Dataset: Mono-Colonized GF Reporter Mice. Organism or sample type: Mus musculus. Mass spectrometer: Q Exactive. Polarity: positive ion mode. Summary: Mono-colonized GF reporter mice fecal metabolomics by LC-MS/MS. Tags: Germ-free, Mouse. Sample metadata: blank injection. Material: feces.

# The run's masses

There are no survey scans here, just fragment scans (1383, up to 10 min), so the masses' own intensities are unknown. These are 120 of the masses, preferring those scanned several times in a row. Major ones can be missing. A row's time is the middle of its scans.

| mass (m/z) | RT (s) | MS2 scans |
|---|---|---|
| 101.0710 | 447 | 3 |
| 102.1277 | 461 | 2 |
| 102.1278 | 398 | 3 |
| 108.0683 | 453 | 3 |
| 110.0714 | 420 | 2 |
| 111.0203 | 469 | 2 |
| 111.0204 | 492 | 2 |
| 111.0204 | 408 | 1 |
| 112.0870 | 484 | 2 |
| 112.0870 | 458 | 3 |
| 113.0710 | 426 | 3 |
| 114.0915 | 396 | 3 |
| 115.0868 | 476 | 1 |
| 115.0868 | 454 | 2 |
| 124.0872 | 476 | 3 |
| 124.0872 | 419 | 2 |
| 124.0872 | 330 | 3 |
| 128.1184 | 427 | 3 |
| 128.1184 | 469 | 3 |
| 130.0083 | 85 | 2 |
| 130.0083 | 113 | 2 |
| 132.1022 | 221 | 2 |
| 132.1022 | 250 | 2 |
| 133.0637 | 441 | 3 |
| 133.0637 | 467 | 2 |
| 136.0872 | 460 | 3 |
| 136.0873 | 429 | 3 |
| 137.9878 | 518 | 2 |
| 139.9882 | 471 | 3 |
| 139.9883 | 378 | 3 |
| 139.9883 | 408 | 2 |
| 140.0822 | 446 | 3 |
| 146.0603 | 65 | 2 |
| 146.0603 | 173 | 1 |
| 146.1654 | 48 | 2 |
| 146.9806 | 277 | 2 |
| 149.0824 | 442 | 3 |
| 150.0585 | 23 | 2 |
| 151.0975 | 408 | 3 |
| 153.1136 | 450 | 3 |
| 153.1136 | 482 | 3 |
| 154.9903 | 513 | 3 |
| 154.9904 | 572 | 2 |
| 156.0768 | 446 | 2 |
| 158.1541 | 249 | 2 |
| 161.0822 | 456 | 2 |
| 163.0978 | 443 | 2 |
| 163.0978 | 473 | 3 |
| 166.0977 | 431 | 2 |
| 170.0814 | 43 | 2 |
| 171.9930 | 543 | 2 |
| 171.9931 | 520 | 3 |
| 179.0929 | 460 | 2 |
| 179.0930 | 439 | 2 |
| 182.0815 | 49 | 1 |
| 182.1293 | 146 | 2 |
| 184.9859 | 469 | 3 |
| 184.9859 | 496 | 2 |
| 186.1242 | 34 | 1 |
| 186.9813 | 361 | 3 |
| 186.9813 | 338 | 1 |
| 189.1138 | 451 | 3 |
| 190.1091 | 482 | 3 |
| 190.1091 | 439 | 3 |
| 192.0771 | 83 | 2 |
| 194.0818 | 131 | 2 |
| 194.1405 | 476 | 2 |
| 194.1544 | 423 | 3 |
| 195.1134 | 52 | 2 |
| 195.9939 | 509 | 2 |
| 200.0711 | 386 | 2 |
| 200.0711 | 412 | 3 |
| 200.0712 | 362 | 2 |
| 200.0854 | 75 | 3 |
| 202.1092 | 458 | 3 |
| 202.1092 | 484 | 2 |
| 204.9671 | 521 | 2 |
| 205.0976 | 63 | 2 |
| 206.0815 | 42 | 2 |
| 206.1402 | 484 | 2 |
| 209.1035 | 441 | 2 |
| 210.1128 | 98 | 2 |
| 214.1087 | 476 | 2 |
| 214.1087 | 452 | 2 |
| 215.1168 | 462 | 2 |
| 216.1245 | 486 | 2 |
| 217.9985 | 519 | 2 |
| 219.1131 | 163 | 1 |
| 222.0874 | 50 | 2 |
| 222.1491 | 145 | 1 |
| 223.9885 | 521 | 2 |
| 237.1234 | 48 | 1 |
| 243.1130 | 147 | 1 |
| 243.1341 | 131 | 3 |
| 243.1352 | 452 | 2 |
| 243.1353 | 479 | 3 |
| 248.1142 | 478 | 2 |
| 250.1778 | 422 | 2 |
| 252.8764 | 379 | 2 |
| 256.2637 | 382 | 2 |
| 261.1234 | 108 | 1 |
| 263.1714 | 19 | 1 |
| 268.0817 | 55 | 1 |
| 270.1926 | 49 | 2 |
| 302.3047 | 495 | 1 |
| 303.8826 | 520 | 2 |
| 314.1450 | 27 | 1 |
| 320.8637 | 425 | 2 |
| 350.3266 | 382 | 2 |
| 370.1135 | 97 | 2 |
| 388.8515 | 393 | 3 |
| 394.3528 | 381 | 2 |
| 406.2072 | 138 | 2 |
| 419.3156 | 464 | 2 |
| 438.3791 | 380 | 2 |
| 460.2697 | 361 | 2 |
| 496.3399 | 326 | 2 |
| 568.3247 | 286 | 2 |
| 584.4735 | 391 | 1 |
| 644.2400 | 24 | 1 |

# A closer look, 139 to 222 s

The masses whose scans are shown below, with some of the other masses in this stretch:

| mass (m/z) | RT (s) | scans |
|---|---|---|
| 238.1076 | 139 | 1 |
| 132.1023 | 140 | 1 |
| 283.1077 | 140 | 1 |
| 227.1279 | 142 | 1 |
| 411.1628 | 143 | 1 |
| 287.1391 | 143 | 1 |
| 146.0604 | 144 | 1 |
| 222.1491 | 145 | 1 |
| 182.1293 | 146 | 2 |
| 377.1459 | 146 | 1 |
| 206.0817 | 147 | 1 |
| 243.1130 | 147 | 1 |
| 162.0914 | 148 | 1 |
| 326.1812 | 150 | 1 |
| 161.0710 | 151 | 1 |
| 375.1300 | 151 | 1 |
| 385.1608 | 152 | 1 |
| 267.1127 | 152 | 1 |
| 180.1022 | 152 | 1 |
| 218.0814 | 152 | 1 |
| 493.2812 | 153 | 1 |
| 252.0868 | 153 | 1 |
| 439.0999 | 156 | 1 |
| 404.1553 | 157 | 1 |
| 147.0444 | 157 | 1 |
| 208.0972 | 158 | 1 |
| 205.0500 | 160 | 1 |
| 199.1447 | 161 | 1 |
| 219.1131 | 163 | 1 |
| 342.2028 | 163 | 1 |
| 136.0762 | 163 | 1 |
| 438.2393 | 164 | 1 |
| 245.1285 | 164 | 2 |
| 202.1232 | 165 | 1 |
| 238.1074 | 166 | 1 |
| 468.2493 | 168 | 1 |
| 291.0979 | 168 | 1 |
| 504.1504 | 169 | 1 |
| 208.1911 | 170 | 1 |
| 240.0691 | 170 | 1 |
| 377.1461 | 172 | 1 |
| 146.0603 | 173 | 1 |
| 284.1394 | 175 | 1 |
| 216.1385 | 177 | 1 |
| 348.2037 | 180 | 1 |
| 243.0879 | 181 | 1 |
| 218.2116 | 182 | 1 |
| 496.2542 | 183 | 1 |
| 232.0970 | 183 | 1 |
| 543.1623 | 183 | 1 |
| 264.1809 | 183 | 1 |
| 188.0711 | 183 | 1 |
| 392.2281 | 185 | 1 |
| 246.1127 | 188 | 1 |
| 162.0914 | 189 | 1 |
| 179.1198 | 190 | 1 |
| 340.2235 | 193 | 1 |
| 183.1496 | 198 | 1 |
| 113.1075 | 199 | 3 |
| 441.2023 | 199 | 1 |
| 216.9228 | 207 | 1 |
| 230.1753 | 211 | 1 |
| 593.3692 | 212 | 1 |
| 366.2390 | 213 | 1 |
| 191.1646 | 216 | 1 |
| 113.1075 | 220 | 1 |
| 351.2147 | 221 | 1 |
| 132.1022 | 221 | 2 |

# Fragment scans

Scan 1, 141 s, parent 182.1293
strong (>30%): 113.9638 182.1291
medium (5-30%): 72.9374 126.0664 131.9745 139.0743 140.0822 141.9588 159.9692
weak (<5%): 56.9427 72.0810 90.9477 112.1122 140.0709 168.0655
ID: Ion formula probably C9H16N3O+. This spectrum alone may not be enough to confirm it.

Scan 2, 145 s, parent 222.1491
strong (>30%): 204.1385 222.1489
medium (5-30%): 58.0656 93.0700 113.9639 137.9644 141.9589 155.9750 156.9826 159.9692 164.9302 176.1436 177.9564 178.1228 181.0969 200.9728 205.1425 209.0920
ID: Ion formula C13H20NO2+; adduct and structure open.

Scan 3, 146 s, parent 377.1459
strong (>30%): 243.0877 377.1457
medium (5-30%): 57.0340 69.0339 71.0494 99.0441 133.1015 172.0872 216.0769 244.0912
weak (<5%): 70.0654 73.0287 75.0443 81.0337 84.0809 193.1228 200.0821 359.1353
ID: Riboflavin, C17H20N4O6, [M+H]+, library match (level 2). SMILES c12nc3cc(C)c(C)cc3n(CC(O)C(O)C(O)CO)c-1nc(=O)[nH]c2=O.
Peak formulas, by exact mass:
m/z 57.0340 C3H5O+
m/z 69.0339 C4H5O+
m/z 71.0494 C4H7O+
m/z 73.0287 C3H5O2+
m/z 75.0443 C3H7O2+
m/z 81.0337 C5H5O+
m/z 99.0441 C5H7O2+
m/z 172.0872 C10H10N3+
m/z 200.0821 C11H10N3O+ loss of C6H11NO5
m/z 216.0769 C11H10N3O2+ loss of C6H11NO4
m/z 243.0877 C12H11N4O2+ (piece *n1c2nc(=O)[nH]c(=O)c-2nc2cc(C)c(C)cc21)
m/z 359.1353 C17H19N4O5+ loss of H2O
m/z 377.1457 precursor

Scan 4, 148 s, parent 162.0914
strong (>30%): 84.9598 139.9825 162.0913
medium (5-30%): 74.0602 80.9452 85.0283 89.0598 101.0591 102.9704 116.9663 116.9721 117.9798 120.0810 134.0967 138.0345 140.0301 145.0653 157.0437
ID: Ion formula probably C10H12NO+.

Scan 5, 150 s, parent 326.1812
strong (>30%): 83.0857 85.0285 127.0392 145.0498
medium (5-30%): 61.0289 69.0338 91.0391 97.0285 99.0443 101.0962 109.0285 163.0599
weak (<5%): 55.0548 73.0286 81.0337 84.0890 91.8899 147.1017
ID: C13H28NO8+; most likely C13H24O8 as [M+NH4]+. No structure assigned.
Peak formulas, by exact mass:
m/z 55.0548 C4H7+
m/z 61.0289 C2H5O2+
m/z 69.0338 C4H5O+
m/z 73.0286 C3H5O2+
m/z 81.0337 C5H5O+
m/z 83.0857 C6H11+
m/z 85.0285 C4H5O2+
m/z 91.0391 C3H7O3+
m/z 97.0285 C5H5O2+
m/z 99.0443 C5H7O2+
m/z 101.0962 C6H13O+
m/z 109.0285 C6H5O2+
m/z 127.0392 C6H7O3+
m/z 145.0498 C6H9O4+
m/z 147.1017 C7H15O3+ loss of C6H13NO5
m/z 163.0599 C6H11O5+ loss of C7H17NO3

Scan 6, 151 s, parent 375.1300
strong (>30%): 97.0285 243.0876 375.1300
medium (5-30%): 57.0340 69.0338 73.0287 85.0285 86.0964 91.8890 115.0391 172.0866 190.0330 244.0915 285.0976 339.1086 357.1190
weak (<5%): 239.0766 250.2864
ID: C17H19N4O6+; most likely C17H18N4O6 as [M+H]+. No structure assigned. Likely class: Pteridines and derivatives.
Peak formulas, by exact mass:
m/z 57.0340 C3H5O+
m/z 69.0338 C4H5O+
m/z 73.0287 C3H5O2+
m/z 85.0285 C4H5O2+
m/z 86.0964 C5H12N+
m/z 97.0285 C5H5O2+
m/z 115.0391 C5H7O3+
m/z 172.0866 C10H10N3+
m/z 243.0876 C12H11N4O2+ loss of C5H8O4
m/z 285.0976 C14H13N4O3+ loss of C3H6O3
m/z 339.1086 C17H15N4O4+ loss of 2 H2O
m/z 357.1190 C17H17N4O5+ loss of H2O
m/z 375.1300 precursor

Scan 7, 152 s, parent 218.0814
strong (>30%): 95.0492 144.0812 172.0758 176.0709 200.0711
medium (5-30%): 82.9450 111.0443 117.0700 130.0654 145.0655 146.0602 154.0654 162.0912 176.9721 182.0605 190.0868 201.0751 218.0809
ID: Ion formula C12H12NO3+; adduct and structure open.
Peak formulas, by exact mass:
m/z 95.0492 C6H7O+ loss of C6H5NO2
m/z 111.0443 C6H7O2+ loss of C6H5NO
m/z 117.0700 C9H9+ loss of C3H3NO3
m/z 130.0654 C9H8N+ loss of C3H4O3
m/z 144.0812 C10H10N+ loss of C2H2O3
m/z 145.0655 C10H9O+ loss of C2H3NO2
m/z 146.0602 C9H8NO+ loss of C3H4O2
m/z 154.0654 C11H8N+ loss of CH2O2 + H2O
m/z 162.0912 C10H12NO+ loss of C2O2
m/z 172.0758 C11H10NO+ loss of CH2O2
m/z 176.0709 C10H10NO2+ loss of C2H2O
m/z 182.0605 C12H8NO+ loss of 2 H2O
m/z 190.0868 C11H12NO2+ loss of CO
m/z 200.0711 C12H10NO2+ loss of H2O
m/z 218.0809 precursor

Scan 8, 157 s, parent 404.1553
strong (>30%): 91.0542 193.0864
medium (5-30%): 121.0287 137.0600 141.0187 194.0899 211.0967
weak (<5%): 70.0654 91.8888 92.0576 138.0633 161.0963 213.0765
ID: C17H26NO10+; most likely C17H22O10 as [M+NH4]+. No structure assigned.
Peak formulas, by exact mass:
m/z 91.0542 C7H7+
m/z 121.0287 C7H5O2+
m/z 137.0600 C8H9O2+
m/z 141.0187 C6H5O4+
m/z 193.0864 C11H13O3+
m/z 211.0967 C11H15O4+ loss of C6H11NO6
Ranked candidates for C17H22O10 [M+NH4]+:
0.07 O=C(Cc1ccccc1)OCC(CO)OC1OC(C(=O)O)C(O)C(O)C1O (in silico)
0.04 O=C(Cc1ccccc1)OCC(O)COC1OC(C(=O)O)C(O)C(O)C1O (in silico)
0.89 none of these

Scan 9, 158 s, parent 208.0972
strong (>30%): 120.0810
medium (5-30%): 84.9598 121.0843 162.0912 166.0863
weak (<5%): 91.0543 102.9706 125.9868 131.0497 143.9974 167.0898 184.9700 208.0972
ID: Tentative: N-acetylphenylalanine (C11H13NO3, [M+H]+), CC(=O)NC(Cc1ccccc1)C(=O)O, or a close isomer. (Organic acids and derivatives / Carboxylic acids and derivatives).
Peak formulas, by exact mass:
m/z 120.0810 C8H10N+ loss of C3H4O3
m/z 131.0497 C9H7O+ loss of C2H7NO2
m/z 162.0912 C10H12NO+ loss of CH2O2
m/z 166.0863 C9H12NO2+ loss of C2H2O
m/z 208.0972 precursor

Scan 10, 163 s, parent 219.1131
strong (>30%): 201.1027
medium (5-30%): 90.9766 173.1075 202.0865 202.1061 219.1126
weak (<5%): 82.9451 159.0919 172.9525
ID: C12H15N2O2+; most likely C12H14N2O2 as [M+H]+. No structure assigned.
Peak formulas, by exact mass:
m/z 173.1075 C11H13N2+ loss of CH2O2
m/z 201.1027 C12H13N2O+ loss of H2O
m/z 202.0865 C12H12NO2+ loss of NH3
m/z 219.1126 precursor

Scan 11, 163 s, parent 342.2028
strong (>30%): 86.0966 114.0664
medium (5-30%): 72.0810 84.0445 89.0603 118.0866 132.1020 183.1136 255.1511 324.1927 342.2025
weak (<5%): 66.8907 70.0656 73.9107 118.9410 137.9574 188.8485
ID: Ion formula probably C16H28N3O5+.
Peak formulas, by exact mass:
m/z 70.0656 C4H8N+
m/z 72.0810 C4H10N+
m/z 84.0445 C4H6NO+
m/z 86.0966 C5H12N+
m/z 89.0603 C4H9O2+
m/z 114.0664 C4H8N3O+
m/z 118.0866 C5H12NO2+
m/z 132.1020 C6H14NO2+
m/z 183.1136 C9H15N2O2+ loss of C7H13NO3
m/z 324.1927 C16H26N3O4+ loss of H2O
m/z 342.2025 precursor

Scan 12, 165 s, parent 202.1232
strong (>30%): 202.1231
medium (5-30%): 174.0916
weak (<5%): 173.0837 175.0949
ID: Ion formula C13H16NO+; adduct and structure open. Likely class: Quinolines and derivatives.
Peak formulas, by exact mass:
m/z 174.0916 C11H12NO+ loss of C2H4
m/z 202.1231 precursor
Ranked candidates for C13H15NO [M+H]+:
0.26 6-ethoxy-2,4-dimethylquinoline, CCOc1ccc2nc(C)cc(C)c2c1
0.74 none of these

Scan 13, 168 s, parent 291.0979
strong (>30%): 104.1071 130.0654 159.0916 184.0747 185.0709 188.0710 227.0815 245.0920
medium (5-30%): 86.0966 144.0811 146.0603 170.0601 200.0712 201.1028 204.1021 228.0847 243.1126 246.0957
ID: Level 4: C14H14N2O5 | [M+H]+.
Peak formulas, by exact mass:
m/z 130.0654 C9H8N+ loss of C5H7NO5
m/z 144.0811 C10H10N+ loss of C4H5NO5
m/z 146.0603 C9H8NO+ loss of C5H7NO4
m/z 159.0916 C10H11N2+ loss of C4H4O5
m/z 170.0601 C11H8NO+ loss of C3H7NO4
m/z 185.0709 C11H9N2O+ loss of C3H6O4
m/z 188.0710 C11H10NO2+ loss of C3H5NO3
m/z 200.0712 C12H10NO2+ loss of C2H5NO3
m/z 201.1028 C12H13N2O+ loss of C2H2O4
m/z 204.1021 C12H14NO2+ loss of C2HNO3
m/z 227.0815 C13H11N2O2+ loss of CH2O2 + H2O
m/z 245.0920 C13H13N2O3+ loss of CH2O2

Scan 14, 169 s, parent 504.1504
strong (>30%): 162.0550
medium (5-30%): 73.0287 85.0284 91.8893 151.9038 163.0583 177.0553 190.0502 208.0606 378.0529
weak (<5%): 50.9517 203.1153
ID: Ion formula probably C24H26NO11+.
Peak formulas, by exact mass:
m/z 73.0287 C3H5O2+
m/z 85.0284 C4H5O2+
m/z 162.0550 C9H8NO2+
m/z 177.0553 C10H9O3+
m/z 190.0502 C10H8NO3+
m/z 208.0606 C10H10NO4+

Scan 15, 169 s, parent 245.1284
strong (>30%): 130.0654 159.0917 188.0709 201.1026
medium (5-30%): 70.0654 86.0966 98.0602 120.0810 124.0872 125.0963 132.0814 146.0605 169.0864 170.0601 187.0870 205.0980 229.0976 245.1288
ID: C14H17N2O2+; most likely C14H16N2O2 as [M+H]+. No structure assigned.
Peak formulas, by exact mass:
m/z 70.0654 C4H8N+ loss of C10H9NO2
m/z 86.0966 C5H12N+ loss of C9H5NO2
m/z 98.0602 C5H8NO+ loss of C9H9NO
m/z 120.0810 C8H10N+ loss of C6H7NO2
m/z 125.0963 C8H13O+ loss of C6H4N2O
m/z 130.0654 C9H8N+ loss of C5H9NO2
m/z 132.0814 C9H10N+ loss of C5H7NO2
m/z 146.0605 C9H8NO+ loss of C5H9NO
m/z 159.0917 C10H11N2+ loss of C4H6O2
m/z 170.0601 C11H8NO+ loss of C3H9NO
m/z 187.0870 C11H11N2O+ loss of C3H6O
m/z 188.0709 C11H10NO2+ loss of C3H7N
m/z 201.1026 C12H13N2O+ loss of C2H4O
m/z 205.0980 C11H13N2O2+ loss of C3H4
m/z 229.0976 C13H13N2O2+ loss of CH4
m/z 245.1288 precursor
Ranked candidates for C14H16N2O2 [M+H]+:
0.35 3-(1H-indol-3-yl)-2-(prop-1-en-2-ylamino)propanoic acid, C=C(C)NC(Cc1c[nH]c2ccccc12)C(=O)O
0.65 none of these

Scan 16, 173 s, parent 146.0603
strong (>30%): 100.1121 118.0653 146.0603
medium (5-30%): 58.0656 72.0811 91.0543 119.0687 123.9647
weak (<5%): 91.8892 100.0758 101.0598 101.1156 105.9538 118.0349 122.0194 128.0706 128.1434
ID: Ion formula C9H8NO+; adduct and structure open.
Peak formulas, by exact mass:
m/z 91.0543 C7H7+ loss of C2HNO
m/z 118.0653 C8H8N+ loss of CO
m/z 146.0603 precursor

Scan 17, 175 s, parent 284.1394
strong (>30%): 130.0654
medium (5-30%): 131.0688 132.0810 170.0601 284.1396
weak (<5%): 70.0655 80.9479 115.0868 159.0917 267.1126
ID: Putatively cyclo(L-Trp-L-Pro) (C16H17N3O2, [M+H]+): O=C1NC(Cc2c[nH]c3ccccc23)C(=O)N2CCCC12 Regioisomers cannot be ruled out by MS2. Compound class: Organic acids and derivatives / Carboxylic acids and derivatives.
Peak formulas, by exact mass:
m/z 115.0868 C5H11N2O+ loss of C11H7NO
m/z 130.0654 C9H8N+ indolylmethyl (quinolinium)
m/z 132.0810 C9H10N+ (piece *Cc1c[nH]c2ccccc12)
m/z 159.0917 C10H11N2+ tryptophan immonium
m/z 170.0601 C11H8NO+ loss of C5H10N2O
m/z 284.1396 precursor

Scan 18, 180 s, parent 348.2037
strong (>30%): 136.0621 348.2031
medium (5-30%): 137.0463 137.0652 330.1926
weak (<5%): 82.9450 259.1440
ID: C17H26N5O3+; most likely C17H25N5O3 as [M+H]+. No structure assigned.
Peak formulas, by exact mass:
m/z 136.0621 C5H6N5+
m/z 137.0463 C5H5N4O+
m/z 259.1440 C15H19N2O2+ loss of C2H7N3O
m/z 330.1926 C17H24N5O2+ loss of H2O
m/z 348.2031 precursor
Ranked candidates for C17H25N5O3 [M+H]+:
0.16 O=C(O)CCCCCCCCCCC(=O)Nc1ncnc2nc[nH]c12 (in silico)
0.84 none of these

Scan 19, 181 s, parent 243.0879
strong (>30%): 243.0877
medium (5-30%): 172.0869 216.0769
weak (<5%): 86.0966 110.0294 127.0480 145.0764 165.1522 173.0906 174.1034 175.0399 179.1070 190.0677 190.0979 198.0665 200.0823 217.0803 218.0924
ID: lumichrome, C12H10N4O2, [M+H]+, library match (level 2). SMILES Cc1cc2nc3nc(O)nc(O)c3nc2cc1C. Class: Organoheterocyclic compounds / Pteridines and derivatives.
Peak formulas, by exact mass:
m/z 145.0764 C9H9N2+ loss of C3H2N2O2
m/z 172.0869 C10H10N3+ loss of C2HNO2
m/z 198.0665 C11H8N3O+ loss of CH3NO
m/z 200.0823 C11H10N3O+ loss of HNCO
m/z 216.0769 C11H10N3O2+ loss of HCN
m/z 243.0877 precursor

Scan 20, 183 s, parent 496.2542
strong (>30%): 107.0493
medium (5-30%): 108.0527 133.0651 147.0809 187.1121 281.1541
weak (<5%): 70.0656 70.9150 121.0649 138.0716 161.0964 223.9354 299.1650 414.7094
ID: [M+NH4]+ of C25H34O9; a weak lead is OCC1OC(OC(CCc2ccc(O)cc2)CC(O)CCc2ccc(O)cc2)C(O)C(O)C1O or something close to it.
Peak formulas, by exact mass:
m/z 107.0493 C7H7O+
m/z 133.0651 C9H9O+
m/z 147.0809 C10H11O+
m/z 187.1121 C13H15O+

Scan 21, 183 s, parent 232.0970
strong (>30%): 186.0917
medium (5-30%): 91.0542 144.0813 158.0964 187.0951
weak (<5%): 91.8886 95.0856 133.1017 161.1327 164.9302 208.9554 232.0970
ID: C13H14NO3+; most likely C13H13NO3 as [M+H]+. No structure assigned.
Peak formulas, by exact mass:
m/z 91.0542 C7H7+ loss of C6H7NO3
m/z 144.0813 C10H10N+ loss of C3H4O3
m/z 158.0964 C11H12N+ loss of C2H2O3
m/z 186.0917 C12H12NO+ loss of CH2O2
m/z 232.0970 precursor

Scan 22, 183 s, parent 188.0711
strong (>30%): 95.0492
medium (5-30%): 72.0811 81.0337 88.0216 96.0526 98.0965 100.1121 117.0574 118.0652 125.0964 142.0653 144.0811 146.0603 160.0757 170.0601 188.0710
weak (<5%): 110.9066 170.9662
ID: Ion formula C11H10NO2+; adduct and structure open.
Peak formulas, by exact mass:
m/z 81.0337 C5H5O+ loss of C6H5NO
m/z 95.0492 C6H7O+ loss of C5H3NO
m/z 118.0652 C8H8N+ loss of C3H2O2
m/z 142.0653 C10H8N+ loss of CH2O2
m/z 144.0811 C10H10N+ loss of CO2
m/z 146.0603 C9H8NO+ loss of C2H2O
m/z 160.0757 C10H10NO+ loss of CO
m/z 170.0601 C11H8NO+ loss of H2O
m/z 188.0710 precursor

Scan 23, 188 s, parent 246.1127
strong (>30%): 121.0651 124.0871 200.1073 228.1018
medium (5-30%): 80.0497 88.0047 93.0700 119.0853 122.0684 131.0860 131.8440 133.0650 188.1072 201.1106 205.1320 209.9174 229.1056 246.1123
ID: Ion formula C14H16NO3+; adduct and structure open.
Peak formulas, by exact mass:
m/z 80.0497 C5H6N+ loss of C9H10O3
m/z 93.0700 C7H9+ loss of C7H7NO3
m/z 119.0853 C9H11+ loss of C5H5NO3
m/z 121.0651 C8H9O+ loss of C6H7NO2
m/z 131.0860 C10H11+ loss of C4H5NO3
m/z 133.0650 C9H9O+ loss of C5H7NO2
m/z 188.1072 C12H14NO+ loss of C2H2O2
m/z 200.1073 C13H14NO+ loss of CH2O2
m/z 228.1018 C14H14NO2+ loss of H2O
m/z 246.1123 precursor

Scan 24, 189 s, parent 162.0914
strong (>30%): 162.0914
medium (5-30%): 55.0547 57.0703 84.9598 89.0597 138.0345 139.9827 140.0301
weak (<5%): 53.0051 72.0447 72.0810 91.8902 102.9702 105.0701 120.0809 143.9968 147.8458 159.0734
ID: Ion formula C10H12NO+; adduct and structure open.

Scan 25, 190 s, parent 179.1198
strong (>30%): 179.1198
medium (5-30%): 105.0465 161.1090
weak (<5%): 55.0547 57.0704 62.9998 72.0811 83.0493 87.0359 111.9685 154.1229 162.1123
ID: C8H20O2P+; most likely C8H19O2P as [M+H]+. No structure assigned.
Ranked candidates for C8H19O2P [M+H]+:
0.15 Dibutylphosphinic acid, CCCCP(=O)(O)CCCC
0.04 2-[butyl(2-hydroxyethyl)phosphanyl]ethanol, CCCCP(CCO)CCO
0.81 none of these

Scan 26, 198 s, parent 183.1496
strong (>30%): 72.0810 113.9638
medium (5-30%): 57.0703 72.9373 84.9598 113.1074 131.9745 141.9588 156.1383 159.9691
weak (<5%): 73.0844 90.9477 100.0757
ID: C10H19N2O+; most likely C10H18N2O as [M+H]+. No structure assigned.
Peak formulas, by exact mass:
m/z 57.0703 C4H9+ loss of C6H10N2O
m/z 72.0810 C4H10N+ loss of C6H9NO
m/z 113.1074 C6H13N2+ loss of C4H6O
m/z 156.1383 C9H18NO+ loss of HCN

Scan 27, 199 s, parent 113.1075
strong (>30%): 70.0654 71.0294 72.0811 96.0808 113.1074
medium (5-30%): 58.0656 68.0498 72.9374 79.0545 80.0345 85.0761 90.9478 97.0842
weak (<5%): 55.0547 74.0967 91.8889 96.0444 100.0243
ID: Ion formula C6H13N2+; adduct and structure open.
Peak formulas, by exact mass:
m/z 55.0547 C4H7+ loss of C2H6N2
m/z 58.0656 C3H8N+ loss of C3H5N
m/z 68.0498 C4H6N+ loss of C2H7N
m/z 70.0654 C4H8N+ loss of C2H5N
m/z 72.0811 C4H10N+ loss of C2H3N
m/z 85.0761 C4H9N2+ loss of C2H4
m/z 96.0808 C6H10N+ loss of NH3
m/z 113.1074 precursor

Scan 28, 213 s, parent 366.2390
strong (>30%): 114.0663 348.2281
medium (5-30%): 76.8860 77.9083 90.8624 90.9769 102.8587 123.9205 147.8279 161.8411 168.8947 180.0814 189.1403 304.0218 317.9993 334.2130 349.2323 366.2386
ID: Ion formula probably C19H32N3O4+.
Peak formulas, by exact mass:
m/z 114.0663 C4H8N3O+
m/z 180.0814 C13H10N+
m/z 334.2130 C18H28N3O3+ loss of CH4O
m/z 348.2281 C19H30N3O3+ loss of H2O
m/z 366.2386 precursor

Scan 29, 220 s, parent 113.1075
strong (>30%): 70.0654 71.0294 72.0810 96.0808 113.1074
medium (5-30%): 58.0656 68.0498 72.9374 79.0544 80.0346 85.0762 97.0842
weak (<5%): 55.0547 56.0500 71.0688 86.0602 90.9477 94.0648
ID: Ion formula C6H13N2+; adduct and structure open.
Peak formulas, by exact mass:
m/z 55.0547 C4H7+ loss of C2H6N2
m/z 56.0500 C3H6N+ loss of C3H7N
m/z 58.0656 C3H8N+ loss of C3H5N
m/z 68.0498 C4H6N+ loss of C2H7N
m/z 70.0654 C4H8N+ loss of C2H5N
m/z 72.0810 C4H10N+ loss of C2H3N
m/z 85.0762 C4H9N2+ loss of C2H4
m/z 96.0808 C6H10N+ loss of NH3
m/z 113.1074 precursor

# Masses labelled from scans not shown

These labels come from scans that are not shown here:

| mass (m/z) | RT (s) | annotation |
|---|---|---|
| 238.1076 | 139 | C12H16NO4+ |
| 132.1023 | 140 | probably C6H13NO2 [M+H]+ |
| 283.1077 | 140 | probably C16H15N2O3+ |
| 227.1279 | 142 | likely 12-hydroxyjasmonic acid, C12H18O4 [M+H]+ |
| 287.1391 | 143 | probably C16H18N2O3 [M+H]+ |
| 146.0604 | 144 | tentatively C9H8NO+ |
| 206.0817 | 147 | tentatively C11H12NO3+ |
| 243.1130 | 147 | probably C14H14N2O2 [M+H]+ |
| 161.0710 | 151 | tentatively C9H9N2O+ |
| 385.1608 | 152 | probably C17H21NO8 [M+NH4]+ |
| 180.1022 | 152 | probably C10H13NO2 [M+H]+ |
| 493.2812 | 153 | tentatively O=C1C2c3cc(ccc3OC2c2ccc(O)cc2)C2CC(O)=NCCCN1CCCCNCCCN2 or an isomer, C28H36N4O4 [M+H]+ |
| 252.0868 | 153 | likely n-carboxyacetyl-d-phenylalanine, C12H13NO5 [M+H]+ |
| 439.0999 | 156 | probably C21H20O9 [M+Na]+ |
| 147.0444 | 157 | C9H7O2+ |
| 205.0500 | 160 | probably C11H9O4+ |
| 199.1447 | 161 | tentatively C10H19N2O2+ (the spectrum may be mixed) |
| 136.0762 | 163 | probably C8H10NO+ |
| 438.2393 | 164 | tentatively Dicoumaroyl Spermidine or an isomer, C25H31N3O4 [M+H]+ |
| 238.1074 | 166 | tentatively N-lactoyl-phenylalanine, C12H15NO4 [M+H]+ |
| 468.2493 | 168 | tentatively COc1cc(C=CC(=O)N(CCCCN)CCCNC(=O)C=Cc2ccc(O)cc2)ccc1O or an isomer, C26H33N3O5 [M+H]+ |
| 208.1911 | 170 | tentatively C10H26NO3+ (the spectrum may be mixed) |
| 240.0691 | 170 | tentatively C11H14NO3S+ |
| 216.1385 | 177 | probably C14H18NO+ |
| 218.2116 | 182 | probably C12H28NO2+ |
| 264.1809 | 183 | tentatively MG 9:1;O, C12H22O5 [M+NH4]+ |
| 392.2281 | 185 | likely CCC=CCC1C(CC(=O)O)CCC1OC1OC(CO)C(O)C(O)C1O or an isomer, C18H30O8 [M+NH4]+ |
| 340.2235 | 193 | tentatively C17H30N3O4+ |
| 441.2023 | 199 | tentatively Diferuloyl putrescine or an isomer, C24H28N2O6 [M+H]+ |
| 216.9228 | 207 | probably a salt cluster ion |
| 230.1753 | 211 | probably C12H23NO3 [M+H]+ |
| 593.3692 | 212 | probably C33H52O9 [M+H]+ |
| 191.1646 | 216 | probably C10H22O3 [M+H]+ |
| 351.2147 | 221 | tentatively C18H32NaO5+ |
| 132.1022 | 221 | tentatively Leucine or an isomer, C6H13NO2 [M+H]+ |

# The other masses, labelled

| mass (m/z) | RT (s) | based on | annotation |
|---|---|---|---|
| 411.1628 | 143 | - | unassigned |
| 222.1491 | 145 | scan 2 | probably C13H20NO2+ |
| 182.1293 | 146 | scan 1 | tentatively C9H16N3O+ |
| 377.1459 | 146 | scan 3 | putatively Riboflavin, C17H20N4O6 [M+H]+ |
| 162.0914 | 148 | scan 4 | tentatively C10H12NO+ |
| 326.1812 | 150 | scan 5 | probably C13H24O8 [M+NH4]+ |
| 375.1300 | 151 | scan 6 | probably C17H18N4O6 [M+H]+ |
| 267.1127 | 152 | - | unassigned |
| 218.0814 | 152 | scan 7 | C12H12NO3+ |
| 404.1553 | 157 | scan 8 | probably C17H22O10 [M+NH4]+ |
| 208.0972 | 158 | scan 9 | tentatively N-acetylphenylalanine or an isomer, C11H13NO3 [M+H]+ |
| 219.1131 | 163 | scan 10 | probably C12H14N2O2 [M+H]+ |
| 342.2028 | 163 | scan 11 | tentatively C16H28N3O5+ |
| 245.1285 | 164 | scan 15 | probably C14H16N2O2 [M+H]+ |
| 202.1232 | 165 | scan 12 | C13H16NO+ |
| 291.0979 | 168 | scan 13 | probably C14H14N2O5 [M+H]+ |
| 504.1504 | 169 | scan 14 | tentatively C24H26NO11+ |
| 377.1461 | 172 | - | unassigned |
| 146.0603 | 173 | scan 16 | C9H8NO+ |
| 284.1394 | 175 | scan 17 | putatively cyclo(L-Trp-L-Pro), C16H17N3O2 [M+H]+ |
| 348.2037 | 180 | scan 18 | probably C17H25N5O3 [M+H]+ |
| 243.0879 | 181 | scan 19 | putatively lumichrome, C12H10N4O2 [M+H]+ |
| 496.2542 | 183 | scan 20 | tentatively OCC1OC(OC(CCc2ccc(O)cc2)CC(O)CCc2ccc(O)cc2)C(O)C(O)C1O or an isomer, C25H34O9 [M+NH4]+ |
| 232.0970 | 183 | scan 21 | probably C13H13NO3 [M+H]+ |
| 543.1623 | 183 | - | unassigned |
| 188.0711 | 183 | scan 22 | C11H10NO2+ |
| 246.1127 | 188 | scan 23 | C14H16NO3+ |
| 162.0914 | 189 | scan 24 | probably C10H12NO+ |
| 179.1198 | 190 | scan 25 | probably C8H19O2P [M+H]+ |
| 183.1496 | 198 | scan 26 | probably C10H18N2O [M+H]+ |
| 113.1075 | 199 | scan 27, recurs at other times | C6H13N2+ (perhaps background, or a peak's tail) |
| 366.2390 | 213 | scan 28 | tentatively C19H32N3O4+ |
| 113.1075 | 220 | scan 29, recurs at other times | C6H13N2+ (perhaps background, or a peak's tail) |